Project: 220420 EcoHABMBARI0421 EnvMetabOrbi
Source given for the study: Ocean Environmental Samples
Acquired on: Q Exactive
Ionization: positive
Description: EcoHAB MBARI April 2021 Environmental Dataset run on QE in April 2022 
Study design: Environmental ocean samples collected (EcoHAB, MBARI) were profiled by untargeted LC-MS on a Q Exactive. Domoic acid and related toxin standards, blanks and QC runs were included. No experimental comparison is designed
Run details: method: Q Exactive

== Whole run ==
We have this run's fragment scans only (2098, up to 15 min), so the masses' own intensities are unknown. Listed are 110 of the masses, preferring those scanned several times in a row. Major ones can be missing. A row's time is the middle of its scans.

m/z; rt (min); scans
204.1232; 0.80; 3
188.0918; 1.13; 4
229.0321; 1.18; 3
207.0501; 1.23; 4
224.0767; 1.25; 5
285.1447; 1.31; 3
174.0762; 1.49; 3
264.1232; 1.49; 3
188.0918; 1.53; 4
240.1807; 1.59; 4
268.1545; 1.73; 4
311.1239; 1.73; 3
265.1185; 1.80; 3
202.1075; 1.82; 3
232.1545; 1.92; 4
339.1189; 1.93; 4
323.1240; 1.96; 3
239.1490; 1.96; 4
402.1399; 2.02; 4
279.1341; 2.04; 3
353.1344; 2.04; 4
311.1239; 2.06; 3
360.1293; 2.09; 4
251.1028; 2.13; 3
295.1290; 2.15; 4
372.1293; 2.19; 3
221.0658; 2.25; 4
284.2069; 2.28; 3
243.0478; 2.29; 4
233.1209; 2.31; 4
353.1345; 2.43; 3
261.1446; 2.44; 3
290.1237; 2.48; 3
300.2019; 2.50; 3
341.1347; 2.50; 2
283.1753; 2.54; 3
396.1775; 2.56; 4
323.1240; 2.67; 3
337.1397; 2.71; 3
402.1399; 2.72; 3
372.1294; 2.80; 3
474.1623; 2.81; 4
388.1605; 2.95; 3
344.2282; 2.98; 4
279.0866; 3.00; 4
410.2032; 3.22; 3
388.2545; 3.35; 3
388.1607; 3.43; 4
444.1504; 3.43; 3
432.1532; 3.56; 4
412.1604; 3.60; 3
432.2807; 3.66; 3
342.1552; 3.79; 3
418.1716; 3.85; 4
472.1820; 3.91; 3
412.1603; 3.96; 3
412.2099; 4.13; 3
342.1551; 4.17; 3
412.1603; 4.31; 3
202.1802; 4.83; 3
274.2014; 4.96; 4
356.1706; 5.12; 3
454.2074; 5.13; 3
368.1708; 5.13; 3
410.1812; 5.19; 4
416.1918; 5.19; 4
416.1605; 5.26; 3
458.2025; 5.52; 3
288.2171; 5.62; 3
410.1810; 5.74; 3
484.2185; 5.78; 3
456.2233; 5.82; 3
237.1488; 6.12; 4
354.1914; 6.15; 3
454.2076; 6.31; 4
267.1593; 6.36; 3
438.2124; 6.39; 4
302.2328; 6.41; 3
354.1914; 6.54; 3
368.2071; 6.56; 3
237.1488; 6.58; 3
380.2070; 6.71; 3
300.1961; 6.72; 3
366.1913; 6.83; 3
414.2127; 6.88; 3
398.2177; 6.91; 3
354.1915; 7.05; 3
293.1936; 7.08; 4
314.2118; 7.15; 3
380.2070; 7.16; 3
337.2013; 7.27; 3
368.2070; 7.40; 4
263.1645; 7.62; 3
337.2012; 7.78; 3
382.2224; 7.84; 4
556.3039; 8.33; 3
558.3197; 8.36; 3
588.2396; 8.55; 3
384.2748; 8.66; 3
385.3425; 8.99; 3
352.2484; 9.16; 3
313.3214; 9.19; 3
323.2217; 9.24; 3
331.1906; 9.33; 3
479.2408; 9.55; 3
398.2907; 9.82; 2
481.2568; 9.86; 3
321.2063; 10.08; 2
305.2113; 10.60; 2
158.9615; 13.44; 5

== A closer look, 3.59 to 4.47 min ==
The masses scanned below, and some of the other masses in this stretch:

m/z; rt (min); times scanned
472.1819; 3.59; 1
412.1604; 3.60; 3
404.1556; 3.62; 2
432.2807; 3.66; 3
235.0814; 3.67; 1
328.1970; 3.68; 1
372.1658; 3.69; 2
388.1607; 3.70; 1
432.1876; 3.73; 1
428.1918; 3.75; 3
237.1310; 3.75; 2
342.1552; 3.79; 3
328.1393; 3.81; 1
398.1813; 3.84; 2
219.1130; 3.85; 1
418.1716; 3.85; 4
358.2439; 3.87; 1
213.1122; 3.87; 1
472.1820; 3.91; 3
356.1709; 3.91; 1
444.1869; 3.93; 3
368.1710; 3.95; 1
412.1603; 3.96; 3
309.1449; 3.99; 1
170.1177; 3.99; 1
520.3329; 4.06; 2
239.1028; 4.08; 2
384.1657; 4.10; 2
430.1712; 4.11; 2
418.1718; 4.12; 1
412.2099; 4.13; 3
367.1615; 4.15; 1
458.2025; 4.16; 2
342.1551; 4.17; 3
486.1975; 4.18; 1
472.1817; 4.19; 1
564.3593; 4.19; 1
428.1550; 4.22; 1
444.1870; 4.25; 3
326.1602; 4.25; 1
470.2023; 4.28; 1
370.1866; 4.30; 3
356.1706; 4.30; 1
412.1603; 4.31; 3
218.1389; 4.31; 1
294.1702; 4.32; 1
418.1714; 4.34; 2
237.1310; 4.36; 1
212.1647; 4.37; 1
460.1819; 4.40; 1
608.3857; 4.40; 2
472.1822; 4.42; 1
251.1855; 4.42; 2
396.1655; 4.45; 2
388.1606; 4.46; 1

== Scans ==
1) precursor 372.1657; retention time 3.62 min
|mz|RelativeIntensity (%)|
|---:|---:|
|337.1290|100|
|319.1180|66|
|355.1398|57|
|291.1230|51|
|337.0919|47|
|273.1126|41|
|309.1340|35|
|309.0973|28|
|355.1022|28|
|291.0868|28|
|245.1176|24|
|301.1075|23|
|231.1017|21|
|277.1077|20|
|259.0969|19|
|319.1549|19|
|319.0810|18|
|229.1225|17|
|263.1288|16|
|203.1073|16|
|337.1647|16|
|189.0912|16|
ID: C17H26NO8+; most likely C17H22O8 as [M+NH4]+. No structure assigned.
Assigned peaks:
- 355.1398 C17H23O8+ (loss of NH3)
- 337.1290 C17H21O7+ (loss of H2O + NH3)
- 319.1180 C17H19O6+ (loss of 2 H2O + NH3)
- 309.1340 C16H21O6+ (loss of CH5NO2)
- 309.0973 C15H17O7+
- 301.1075 C17H17O5+
- 291.1230 C16H19O5+
- 291.0868 C15H15O6+
- 277.1077 C15H17O5+
- 273.1126 C16H17O4+
- 263.1288 C15H19O4+
- 259.0969 C15H15O4+
- 245.1176 C15H17O3+
- 231.1017 C14H15O3+
- 229.1225 C15H17O2+
- 203.1073 C13H15O2+
- 189.0912 C12H13O2+

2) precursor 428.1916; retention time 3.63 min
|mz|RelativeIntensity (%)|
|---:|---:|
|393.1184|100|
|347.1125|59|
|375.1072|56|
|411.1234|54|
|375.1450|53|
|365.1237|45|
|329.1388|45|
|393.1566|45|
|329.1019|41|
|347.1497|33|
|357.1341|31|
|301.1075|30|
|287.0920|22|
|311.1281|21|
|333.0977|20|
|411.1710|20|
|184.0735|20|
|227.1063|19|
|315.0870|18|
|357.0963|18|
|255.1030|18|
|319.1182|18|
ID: C20H30NO9+; most likely C20H26O9 as [M+NH4]+. No structure assigned.
Assigned peaks:
- 375.1450 C20H23O7+ (loss of 2 H2O + NH3)
- 365.1237 C18H21O8+
- 357.1341 C20H21O6+
- 347.1497 C19H23O6+
- 347.1125 C18H19O7+
- 333.0977 C17H17O7+
- 329.1388 C19H21O5+
- 329.1019 C18H17O6+
- 319.1182 C17H19O6+
- 315.0870 C17H15O6+
- 311.1281 C19H19O4+
- 301.1075 C17H17O5+
- 227.1063 C15H15O2+

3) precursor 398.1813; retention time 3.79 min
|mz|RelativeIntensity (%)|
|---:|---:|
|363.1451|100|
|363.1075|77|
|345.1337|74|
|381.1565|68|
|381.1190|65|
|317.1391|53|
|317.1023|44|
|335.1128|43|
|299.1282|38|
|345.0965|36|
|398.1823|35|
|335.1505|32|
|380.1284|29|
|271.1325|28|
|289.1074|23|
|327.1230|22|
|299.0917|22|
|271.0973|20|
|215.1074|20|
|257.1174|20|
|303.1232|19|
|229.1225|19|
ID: C19H28NO8+; most likely C19H24O8 as [M+NH4]+. No structure assigned.
Assigned peaks:
- 398.1823 C19H28NO8+ precursor
- 363.1451 C19H23O7+ (loss of H2O + NH3)
- 345.1337 C19H21O6+ (loss of 2 H2O + NH3)
- 335.1128 C17H19O7+
- 327.1230 C19H19O5+
- 317.1391 C18H21O5+
- 317.1023 C17H17O6+
- 303.1232 C17H19O5+
- 299.1282 C18H19O4+
- 299.0917 C17H15O5+
- 289.1074 C16H17O5+
- 271.1325 C17H19O3+
- 271.0973 C16H15O4+
- 257.1174 C16H17O3+
- 229.1225 C15H17O2+
- 215.1074 C14H15O2+

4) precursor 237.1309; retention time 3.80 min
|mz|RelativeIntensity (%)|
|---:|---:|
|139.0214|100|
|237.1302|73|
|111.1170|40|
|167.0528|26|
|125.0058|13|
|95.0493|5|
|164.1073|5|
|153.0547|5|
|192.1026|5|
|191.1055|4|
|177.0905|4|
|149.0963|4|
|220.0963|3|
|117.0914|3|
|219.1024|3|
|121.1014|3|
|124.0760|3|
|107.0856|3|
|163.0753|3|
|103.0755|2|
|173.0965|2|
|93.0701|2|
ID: The ion is C14H21OS+.
Assigned peaks:
- 237.1302 C14H21OS+ precursor
- 167.0528 C9H11OS+ (loss of C5H10)
- 149.0963 C10H13O+ (loss of C4H8S)
- 139.0214 C7H7OS+ (loss of C7H14)
- 125.0058 C6H5OS+
- 111.1170 C8H15+
- 95.0493 C6H7O+

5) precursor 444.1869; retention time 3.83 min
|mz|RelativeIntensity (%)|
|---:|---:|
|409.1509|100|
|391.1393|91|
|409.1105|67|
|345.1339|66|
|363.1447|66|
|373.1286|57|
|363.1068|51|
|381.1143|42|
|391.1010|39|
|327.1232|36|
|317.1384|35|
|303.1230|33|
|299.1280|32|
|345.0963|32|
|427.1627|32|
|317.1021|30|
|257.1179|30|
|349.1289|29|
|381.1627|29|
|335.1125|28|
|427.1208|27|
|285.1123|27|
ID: The ion is C20H30NO10+.
Assigned peaks:
- 409.1509 C20H25O9+ (loss of H2O + NH3)
- 391.1393 C20H23O8+ (loss of 2 H2O + NH3)
- 373.1286 C20H21O7+
- 363.1447 C19H23O7+
- 363.1068 C18H19O8+
- 349.1289 C18H21O7+
- 345.1339 C19H21O6+
- 345.0963 C18H17O7+
- 335.1125 C17H19O7+
- 327.1232 C19H19O5+
- 317.1384 C18H21O5+
- 317.1021 C17H17O6+
- 303.1230 C17H19O5+
- 299.1280 C18H19O4+
- 285.1123 C17H17O4+

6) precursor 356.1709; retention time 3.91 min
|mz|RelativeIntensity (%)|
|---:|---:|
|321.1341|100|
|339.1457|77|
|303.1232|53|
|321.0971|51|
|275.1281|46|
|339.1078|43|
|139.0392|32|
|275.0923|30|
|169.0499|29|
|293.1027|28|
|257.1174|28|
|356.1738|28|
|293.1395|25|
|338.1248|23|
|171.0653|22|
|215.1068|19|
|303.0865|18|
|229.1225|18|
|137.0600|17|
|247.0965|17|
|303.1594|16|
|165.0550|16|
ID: C17H26NO7+; most likely C17H22O7 as [M+NH4]+. No structure assigned.
Assigned peaks:
- 356.1738 C17H26NO7+ precursor
- 321.1341 C17H21O6+ (loss of H2O + NH3)
- 303.1232 C17H19O5+ (loss of 2 H2O + NH3)
- 293.1395 C16H21O5+ (loss of CH5NO2)
- 293.1027 C15H17O6+
- 275.1281 C16H19O4+
- 275.0923 C15H15O5+
- 257.1174 C16H17O3+
- 247.0965 C14H15O4+
- 229.1225 C15H17O2+
- 215.1068 C14H15O2+
- 171.0653 C8H11O4+
- 169.0499 C8H9O4+
- 165.0550 C9H9O3+
- 139.0392 C7H7O3+
- 137.0600 C8H9O2+

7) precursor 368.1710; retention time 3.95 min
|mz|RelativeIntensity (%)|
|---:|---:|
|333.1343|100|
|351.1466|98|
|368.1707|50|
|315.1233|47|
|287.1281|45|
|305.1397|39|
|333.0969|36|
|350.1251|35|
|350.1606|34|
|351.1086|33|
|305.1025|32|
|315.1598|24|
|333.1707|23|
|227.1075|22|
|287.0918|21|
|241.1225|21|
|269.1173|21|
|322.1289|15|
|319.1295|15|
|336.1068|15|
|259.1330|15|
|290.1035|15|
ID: The ion is C18H26NO7+.
Assigned peaks:
- 368.1707 C18H26NO7+ precursor
- 350.1606 C18H24NO6+ (loss of H2O)
- 333.1343 C18H21O6+ (loss of H2O + NH3)
- 322.1289 C16H20NO6+ (loss of C2H6O)
- 315.1233 C18H19O5+ (loss of 2 H2O + NH3)
- 305.1397 C17H21O5+ (loss of CH5NO2)
- 305.1025 C16H17O6+
- 290.1035 C15H16NO5+
- 287.1281 C17H19O4+
- 287.0918 C16H15O5+
- 269.1173 C17H17O3+
- 259.1330 C16H19O3+
- 241.1225 C16H17O2+
- 227.1075 C15H15O2+

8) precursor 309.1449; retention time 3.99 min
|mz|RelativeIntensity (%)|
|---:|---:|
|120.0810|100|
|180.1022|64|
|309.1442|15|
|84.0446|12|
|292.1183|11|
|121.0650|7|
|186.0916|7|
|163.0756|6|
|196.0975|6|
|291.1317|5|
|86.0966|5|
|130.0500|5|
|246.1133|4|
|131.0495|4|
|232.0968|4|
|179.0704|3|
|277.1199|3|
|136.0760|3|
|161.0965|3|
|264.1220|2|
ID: C15H21N2O5+; most likely C15H20N2O5 as [M+H]+. No structure assigned.
Assigned peaks:
- 309.1442 C15H21N2O5+ precursor
- 292.1183 C15H18NO5+ (loss of NH3)
- 246.1133 C14H16NO3+ (loss of CH5NO2)
- 196.0975 C10H14NO3+
- 186.0916 C12H12NO+
- 180.1022 C10H14NO2+
- 163.0756 C10H11O2+
- 130.0500 C5H8NO3+
- 121.0650 C8H9O+
- 120.0810 C8H10N+
- 86.0966 C5H12N+
- 84.0446 C4H6NO+
Possible structures for C15H20N2O5 [M+H]+ (probability):
- COC(=O)C(Cc1ccccc1)NC(=O)CCC(N)C(=O)O (in silico) 0.23
- not listed 0.77

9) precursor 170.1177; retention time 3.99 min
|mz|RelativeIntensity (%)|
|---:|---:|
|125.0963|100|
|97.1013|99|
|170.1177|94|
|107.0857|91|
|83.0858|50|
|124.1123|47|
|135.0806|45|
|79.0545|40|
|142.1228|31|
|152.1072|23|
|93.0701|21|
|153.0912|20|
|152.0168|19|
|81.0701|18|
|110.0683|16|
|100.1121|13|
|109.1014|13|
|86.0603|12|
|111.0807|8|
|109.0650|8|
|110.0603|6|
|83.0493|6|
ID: The ion is C9H16NO2+.
Assigned peaks:
- 170.1177 C9H16NO2+ precursor
- 153.0912 C9H13O2+ (loss of NH3)
- 152.1072 C9H14NO+ (loss of H2O)
- 142.1228 C8H16NO+ (loss of CO)
- 135.0806 C9H11O+ (loss of H2O + NH3)
- 125.0963 C8H13O+ (loss of CH3NO)
- 124.1123 C8H14N+ (loss of CH2O2)
- 111.0807 C7H11O+ (loss of C2H5NO)
- 110.0603 C6H8NO+ (loss of C3H8O)
- 109.1014 C8H13+ (loss of CH3NO2)
- 109.0650 C7H9O+ (loss of C2H7NO)
- 107.0857 C8H11+ (loss of CH5NO2)
- 100.1121 C6H14N+ (loss of C3H2O2)
- 97.1013 C7H13+ (loss of C2H3NO2)
- 93.0701 C7H9+ (loss of C2H7NO2)
- 86.0603 C4H8NO+ (loss of C5H8O)
- 83.0858 C6H11+ (loss of C3H5NO2)
- 83.0493 C5H7O+ (loss of C4H9NO)
- 81.0701 C6H9+ (loss of C3H7NO2)
- 79.0545 C6H7+ (loss of C3H9NO2)
Possible structures for C9H17NO3 [M+H-H2O]+ (probability):
- 9-amino-9-oxononanoic acid, NC(=O)CCCCCCCC(=O)O 0.10
- not listed 0.90

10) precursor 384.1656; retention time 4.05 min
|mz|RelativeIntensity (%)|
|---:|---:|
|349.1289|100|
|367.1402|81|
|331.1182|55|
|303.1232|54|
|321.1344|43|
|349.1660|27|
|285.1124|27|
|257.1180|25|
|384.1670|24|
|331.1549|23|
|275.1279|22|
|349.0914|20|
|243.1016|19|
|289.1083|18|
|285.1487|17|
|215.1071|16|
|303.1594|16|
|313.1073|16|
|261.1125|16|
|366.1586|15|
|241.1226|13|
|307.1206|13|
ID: The ion is C18H26NO8+.
Assigned peaks:
- 384.1670 C18H26NO8+ precursor
- 367.1402 C18H23O8+ (loss of NH3)
- 349.1289 C18H21O7+ (loss of H2O + NH3)
- 331.1182 C18H19O6+ (loss of 2 H2O + NH3)
- 321.1344 C17H21O6+ (loss of CH5NO2)
- 313.1073 C18H17O5+
- 303.1232 C17H19O5+
- 289.1083 C16H17O5+
- 285.1124 C17H17O4+
- 275.1279 C16H19O4+
- 261.1125 C15H17O4+
- 257.1180 C16H17O3+
- 243.1016 C15H15O3+
- 241.1226 C16H17O2+
- 215.1071 C14H15O2+

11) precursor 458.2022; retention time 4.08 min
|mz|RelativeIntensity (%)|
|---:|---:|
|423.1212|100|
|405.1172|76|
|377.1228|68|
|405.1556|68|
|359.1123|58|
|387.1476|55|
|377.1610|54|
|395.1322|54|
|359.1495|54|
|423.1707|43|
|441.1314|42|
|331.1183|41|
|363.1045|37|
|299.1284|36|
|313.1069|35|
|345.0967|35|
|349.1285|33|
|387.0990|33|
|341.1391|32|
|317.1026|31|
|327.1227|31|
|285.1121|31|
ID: C21H32NO10+; most likely C21H28O10 as [M+NH4]+. No structure assigned.
Assigned peaks:
- 405.1556 C21H25O8+ (loss of 2 H2O + NH3)
- 377.1610 C20H25O7+
- 377.1228 C19H21O8+
- 359.1495 C20H23O6+
- 359.1123 C19H19O7+
- 349.1285 C18H21O7+
- 345.0967 C18H17O7+
- 341.1391 C20H21O5+
- 331.1183 C18H19O6+
- 327.1227 C19H19O5+
- 313.1069 C18H17O5+
- 299.1284 C18H19O4+

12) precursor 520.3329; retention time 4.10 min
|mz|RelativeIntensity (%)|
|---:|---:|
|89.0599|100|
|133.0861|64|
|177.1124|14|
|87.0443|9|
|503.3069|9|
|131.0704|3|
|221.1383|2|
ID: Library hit: undecaethylene glycol; C22H46O12; [M+NH4]+; OCCOCCOCCOCCOCCOCCOCCOCCOCCOCCOCCO.
Assigned peaks:
- 503.3069 C22H47O12+ (loss of NH3)
- 221.1383 C10H21O5+
- 177.1124 C8H17O4+
- 133.0861 C6H13O3+
- 131.0704 C6H11O3+
- 89.0599 C4H9O2+
- 87.0443 C4H7O2+

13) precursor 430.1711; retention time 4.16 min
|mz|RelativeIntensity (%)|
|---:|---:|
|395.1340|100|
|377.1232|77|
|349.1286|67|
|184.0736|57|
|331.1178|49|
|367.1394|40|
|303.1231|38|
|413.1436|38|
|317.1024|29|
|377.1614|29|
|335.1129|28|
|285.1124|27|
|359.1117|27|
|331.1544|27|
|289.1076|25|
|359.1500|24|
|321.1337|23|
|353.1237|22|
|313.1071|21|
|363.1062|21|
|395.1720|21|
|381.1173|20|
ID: Level 4: C19H24O10 | [M+NH4]+.
Assigned peaks:
- 413.1436 C19H25O10+ (loss of NH3)
- 395.1340 C19H23O9+ (loss of H2O + NH3)
- 381.1173 C18H21O9+
- 377.1232 C19H21O8+ (loss of 2 H2O + NH3)
- 367.1394 C18H23O8+ (loss of CH5NO2)
- 353.1237 C17H21O8+ (loss of C2H7NO2)
- 349.1286 C18H21O7+
- 335.1129 C17H19O7+
- 331.1178 C18H19O6+
- 321.1337 C17H21O6+
- 317.1024 C17H17O6+
- 313.1071 C18H17O5+
- 303.1231 C17H19O5+
- 289.1076 C16H17O5+
- 285.1124 C17H17O4+

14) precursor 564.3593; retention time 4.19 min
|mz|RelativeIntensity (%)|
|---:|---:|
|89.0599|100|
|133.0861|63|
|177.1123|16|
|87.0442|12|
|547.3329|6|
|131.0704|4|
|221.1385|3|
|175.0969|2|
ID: Putatively dodecaethylene glycol (C24H50O13, [M+NH4]+): C(COCCOCCOCCOCCOCCOCCOCCO)OCCOCCOCCOCCO.
Assigned peaks:
- 547.3329 C24H51O13+ (loss of NH3)
- 221.1385 C10H21O5+
- 177.1123 C8H17O4+
- 175.0969 C8H15O4+
- 133.0861 C6H13O3+
- 131.0704 C6H11O3+
- 89.0599 C4H9O2+
- 87.0442 C4H7O2+

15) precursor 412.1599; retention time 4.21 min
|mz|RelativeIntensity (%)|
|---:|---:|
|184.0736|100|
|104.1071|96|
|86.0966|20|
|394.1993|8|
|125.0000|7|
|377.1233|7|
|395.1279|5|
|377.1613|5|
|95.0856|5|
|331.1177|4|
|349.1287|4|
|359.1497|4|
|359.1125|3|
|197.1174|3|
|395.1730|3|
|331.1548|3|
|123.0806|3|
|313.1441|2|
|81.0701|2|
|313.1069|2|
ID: Formula candidates: C19H26NO9+, score 0.80. The first would be C19H25NO9 as [M+H]+. Under C19H26NO9+: assigned product ions: 377.1233 C19H21O8+, 331.1177 C18H19O6+, 104.1071 C5H14NO+, 95.0856 C7H11+, 86.0966 C5H12N+.

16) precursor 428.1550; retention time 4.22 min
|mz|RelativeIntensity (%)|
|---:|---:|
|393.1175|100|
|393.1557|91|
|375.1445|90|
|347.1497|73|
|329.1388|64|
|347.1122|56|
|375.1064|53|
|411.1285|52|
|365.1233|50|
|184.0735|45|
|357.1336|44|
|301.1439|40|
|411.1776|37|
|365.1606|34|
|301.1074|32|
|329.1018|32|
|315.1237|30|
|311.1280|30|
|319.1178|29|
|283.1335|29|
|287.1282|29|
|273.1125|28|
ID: Neutral losses: NH3 to 411.1285, H2O + NH3 to 393.1175.

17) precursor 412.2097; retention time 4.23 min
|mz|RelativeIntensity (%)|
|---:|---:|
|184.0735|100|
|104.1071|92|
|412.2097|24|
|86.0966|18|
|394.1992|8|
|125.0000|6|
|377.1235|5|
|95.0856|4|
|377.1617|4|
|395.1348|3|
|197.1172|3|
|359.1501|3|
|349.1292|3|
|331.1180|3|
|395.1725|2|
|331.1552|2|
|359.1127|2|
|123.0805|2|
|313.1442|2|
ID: Tentatively the lipid LPC 9:1;O (C17H34NO8P, [M+H]+).
Assigned peaks:
- 412.2097 C17H35NO8P+ precursor
- 394.1992 C17H33NO7P+ (loss of H2O)
- 184.0735 C5H15NO4P+
- 125.0000 C2H6O4P+
- 104.1071 C5H14NO+
- 95.0856 C7H11+
- 86.0966 C5H12N+

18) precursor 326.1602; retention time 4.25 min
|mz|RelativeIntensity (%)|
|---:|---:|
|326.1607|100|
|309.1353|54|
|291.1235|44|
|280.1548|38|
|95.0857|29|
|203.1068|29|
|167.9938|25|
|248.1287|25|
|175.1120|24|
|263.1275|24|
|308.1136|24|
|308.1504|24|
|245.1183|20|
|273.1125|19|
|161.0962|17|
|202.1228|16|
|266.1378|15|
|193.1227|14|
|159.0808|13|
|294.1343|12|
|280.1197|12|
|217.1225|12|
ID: The ion is C16H24NO6+.
Assigned peaks:
- 326.1607 C16H24NO6+ precursor
- 308.1504 C16H22NO5+ (loss of H2O)
- 294.1343 C15H20NO5+ (loss of CH4O)
- 291.1235 C16H19O5+ (loss of H2O + NH3)
- 280.1548 C15H22NO4+ (loss of CH2O2)
- 273.1125 C16H17O4+ (loss of 2 H2O + NH3)
- 263.1275 C15H19O4+ (loss of CH5NO2)
- 248.1287 C14H18NO3+ (loss of C2H6O3)
- 245.1183 C15H17O3+
- 217.1225 C14H17O2+
- 203.1068 C13H15O2+
- 202.1228 C13H16NO+
- 193.1227 C12H17O2+
- 175.1120 C12H15O+
- 161.0962 C11H13O+
- 159.0808 C11H11O+
- 95.0857 C7H11+

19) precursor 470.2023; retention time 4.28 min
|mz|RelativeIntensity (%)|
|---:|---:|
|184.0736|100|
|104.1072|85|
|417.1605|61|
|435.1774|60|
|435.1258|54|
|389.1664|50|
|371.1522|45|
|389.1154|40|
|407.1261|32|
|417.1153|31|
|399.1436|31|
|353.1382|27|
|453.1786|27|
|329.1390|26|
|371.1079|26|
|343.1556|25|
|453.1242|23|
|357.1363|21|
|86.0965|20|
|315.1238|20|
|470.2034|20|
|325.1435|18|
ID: Low-mass fragments fit 104.1072 C5H14NO+, 86.0965 C5H12N+.

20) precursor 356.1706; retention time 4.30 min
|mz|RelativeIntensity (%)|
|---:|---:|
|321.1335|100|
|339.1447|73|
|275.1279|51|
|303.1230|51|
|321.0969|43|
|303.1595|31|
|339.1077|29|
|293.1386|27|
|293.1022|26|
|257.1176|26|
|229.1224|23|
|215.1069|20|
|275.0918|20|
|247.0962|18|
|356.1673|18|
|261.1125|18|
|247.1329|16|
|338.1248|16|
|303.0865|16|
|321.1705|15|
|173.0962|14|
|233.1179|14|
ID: C17H26NO7+; most likely C17H22O7 as [M+NH4]+. No structure assigned.
Assigned peaks:
- 356.1673 C17H26NO7+ precursor
- 339.1447 C17H23O7+ (loss of NH3)
- 321.1335 C17H21O6+ (loss of H2O + NH3)
- 303.1230 C17H19O5+ (loss of 2 H2O + NH3)
- 293.1386 C16H21O5+ (loss of CH5NO2)
- 293.1022 C15H17O6+
- 275.1279 C16H19O4+
- 275.0918 C15H15O5+
- 261.1125 C15H17O4+
- 257.1176 C16H17O3+
- 247.1329 C15H19O3+
- 247.0962 C14H15O4+
- 233.1179 C14H17O3+
- 229.1224 C15H17O2+
- 215.1069 C14H15O2+
- 173.0962 C12H13O+

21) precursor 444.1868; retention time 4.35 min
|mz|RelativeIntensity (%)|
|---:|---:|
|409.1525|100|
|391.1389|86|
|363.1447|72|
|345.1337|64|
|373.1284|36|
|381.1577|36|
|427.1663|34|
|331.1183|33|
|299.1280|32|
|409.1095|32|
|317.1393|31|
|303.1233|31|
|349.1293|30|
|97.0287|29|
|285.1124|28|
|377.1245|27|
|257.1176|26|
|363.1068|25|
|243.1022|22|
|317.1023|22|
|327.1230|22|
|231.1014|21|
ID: C20H30NO10+; most likely C20H26O10 as [M+NH4]+. No structure assigned.
Assigned peaks:
- 391.1389 C20H23O8+ (loss of 2 H2O + NH3)
- 377.1245 C19H21O8+
- 373.1284 C20H21O7+
- 363.1447 C19H23O7+
- 363.1068 C18H19O8+
- 349.1293 C18H21O7+
- 345.1337 C19H21O6+
- 331.1183 C18H19O6+
- 327.1230 C19H19O5+
- 317.1393 C18H21O5+
- 317.1023 C17H17O6+
- 303.1233 C17H19O5+
- 299.1280 C18H19O4+
- 285.1124 C17H17O4+
- 243.1022 C15H15O3+
- 231.1014 C14H15O3+
- 97.0287 C5H5O2+

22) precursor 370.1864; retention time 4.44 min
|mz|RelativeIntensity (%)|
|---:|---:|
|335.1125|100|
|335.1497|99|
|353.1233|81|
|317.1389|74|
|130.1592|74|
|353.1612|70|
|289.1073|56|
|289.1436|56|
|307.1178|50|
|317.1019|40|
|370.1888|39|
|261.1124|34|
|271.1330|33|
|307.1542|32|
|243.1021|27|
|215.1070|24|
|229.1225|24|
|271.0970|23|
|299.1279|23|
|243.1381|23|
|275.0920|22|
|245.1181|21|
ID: The ion is C18H28NO7+.
Assigned peaks:
- 370.1888 C18H28NO7+ precursor
- 335.1497 C18H23O6+ (loss of H2O + NH3)
- 317.1389 C18H21O5+ (loss of 2 H2O + NH3)
- 307.1542 C17H23O5+ (loss of CH5NO2)
- 307.1178 C16H19O6+
- 299.1279 C18H19O4+
- 289.1436 C17H21O4+
- 289.1073 C16H17O5+
- 275.0920 C15H15O5+
- 271.1330 C17H19O3+
- 271.0970 C16H15O4+
- 261.1124 C15H17O4+
- 245.1181 C15H17O3+
- 243.1381 C16H19O2+
- 243.1021 C15H15O3+
- 229.1225 C15H17O2+

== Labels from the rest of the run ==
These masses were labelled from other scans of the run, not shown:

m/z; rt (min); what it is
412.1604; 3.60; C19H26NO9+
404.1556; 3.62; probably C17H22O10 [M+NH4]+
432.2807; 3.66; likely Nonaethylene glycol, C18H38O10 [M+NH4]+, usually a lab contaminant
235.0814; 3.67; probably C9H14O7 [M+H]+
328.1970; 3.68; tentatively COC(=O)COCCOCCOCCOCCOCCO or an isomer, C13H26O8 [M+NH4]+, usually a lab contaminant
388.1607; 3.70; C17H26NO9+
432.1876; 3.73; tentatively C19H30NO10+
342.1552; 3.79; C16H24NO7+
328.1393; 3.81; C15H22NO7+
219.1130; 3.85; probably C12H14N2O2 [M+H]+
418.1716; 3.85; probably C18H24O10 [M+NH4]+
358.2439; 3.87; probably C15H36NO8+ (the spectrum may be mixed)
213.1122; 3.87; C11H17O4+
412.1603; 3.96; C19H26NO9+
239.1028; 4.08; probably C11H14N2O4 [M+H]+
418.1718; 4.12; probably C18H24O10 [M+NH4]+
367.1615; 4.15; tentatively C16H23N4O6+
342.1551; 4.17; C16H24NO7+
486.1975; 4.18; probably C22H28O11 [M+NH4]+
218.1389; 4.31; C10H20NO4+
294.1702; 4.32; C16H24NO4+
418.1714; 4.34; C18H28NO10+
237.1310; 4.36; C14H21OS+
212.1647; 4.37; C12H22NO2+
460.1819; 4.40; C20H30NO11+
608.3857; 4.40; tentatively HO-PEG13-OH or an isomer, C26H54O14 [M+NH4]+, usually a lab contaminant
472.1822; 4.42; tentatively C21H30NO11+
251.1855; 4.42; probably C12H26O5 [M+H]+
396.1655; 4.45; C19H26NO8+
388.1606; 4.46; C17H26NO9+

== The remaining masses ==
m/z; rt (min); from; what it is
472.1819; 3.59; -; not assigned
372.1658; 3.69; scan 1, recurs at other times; probably C17H22O8 [M+NH4]+ (perhaps background, or a peak's tail)
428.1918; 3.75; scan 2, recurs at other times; probably C20H26O9 [M+NH4]+ (perhaps background, or a peak's tail)
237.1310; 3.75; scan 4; C14H21OS+
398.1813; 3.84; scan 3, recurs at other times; probably C19H24O8 [M+NH4]+ (perhaps background, or a peak's tail)
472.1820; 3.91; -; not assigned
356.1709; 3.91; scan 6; probably C17H22O7 [M+NH4]+
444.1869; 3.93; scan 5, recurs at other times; C20H30NO10+ (perhaps background, or a peak's tail)
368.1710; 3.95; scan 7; C18H26NO7+
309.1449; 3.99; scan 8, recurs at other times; probably C15H20N2O5 [M+H]+ (perhaps background, or a peak's tail)
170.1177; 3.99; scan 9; C9H16NO2+
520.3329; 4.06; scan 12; putatively undecaethylene glycol, C22H46O12 [M+NH4]+, usually a lab contaminant
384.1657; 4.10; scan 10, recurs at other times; C18H26NO8+ (perhaps background, or a peak's tail)
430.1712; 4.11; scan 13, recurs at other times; probably C19H24O10 [M+NH4]+ (perhaps background, or a peak's tail)
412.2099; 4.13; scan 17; tentatively LPC 9:1;O, C17H34NO8P [M+H]+
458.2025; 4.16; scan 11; probably C21H28O10 [M+NH4]+
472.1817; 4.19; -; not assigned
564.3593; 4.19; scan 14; putatively dodecaethylene glycol, C24H50O13 [M+NH4]+, usually a lab contaminant
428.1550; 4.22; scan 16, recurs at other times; not assigned (perhaps background, or a peak's tail)
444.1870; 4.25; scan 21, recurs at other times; probably C20H26O10 [M+NH4]+ (perhaps background, or a peak's tail)
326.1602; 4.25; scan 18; C16H24NO6+
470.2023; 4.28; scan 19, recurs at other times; not assigned (perhaps background, or a peak's tail)
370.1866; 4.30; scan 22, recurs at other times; C18H28NO7+ (perhaps background, or a peak's tail)
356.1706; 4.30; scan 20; probably C17H22O7 [M+NH4]+
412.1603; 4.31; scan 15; not assigned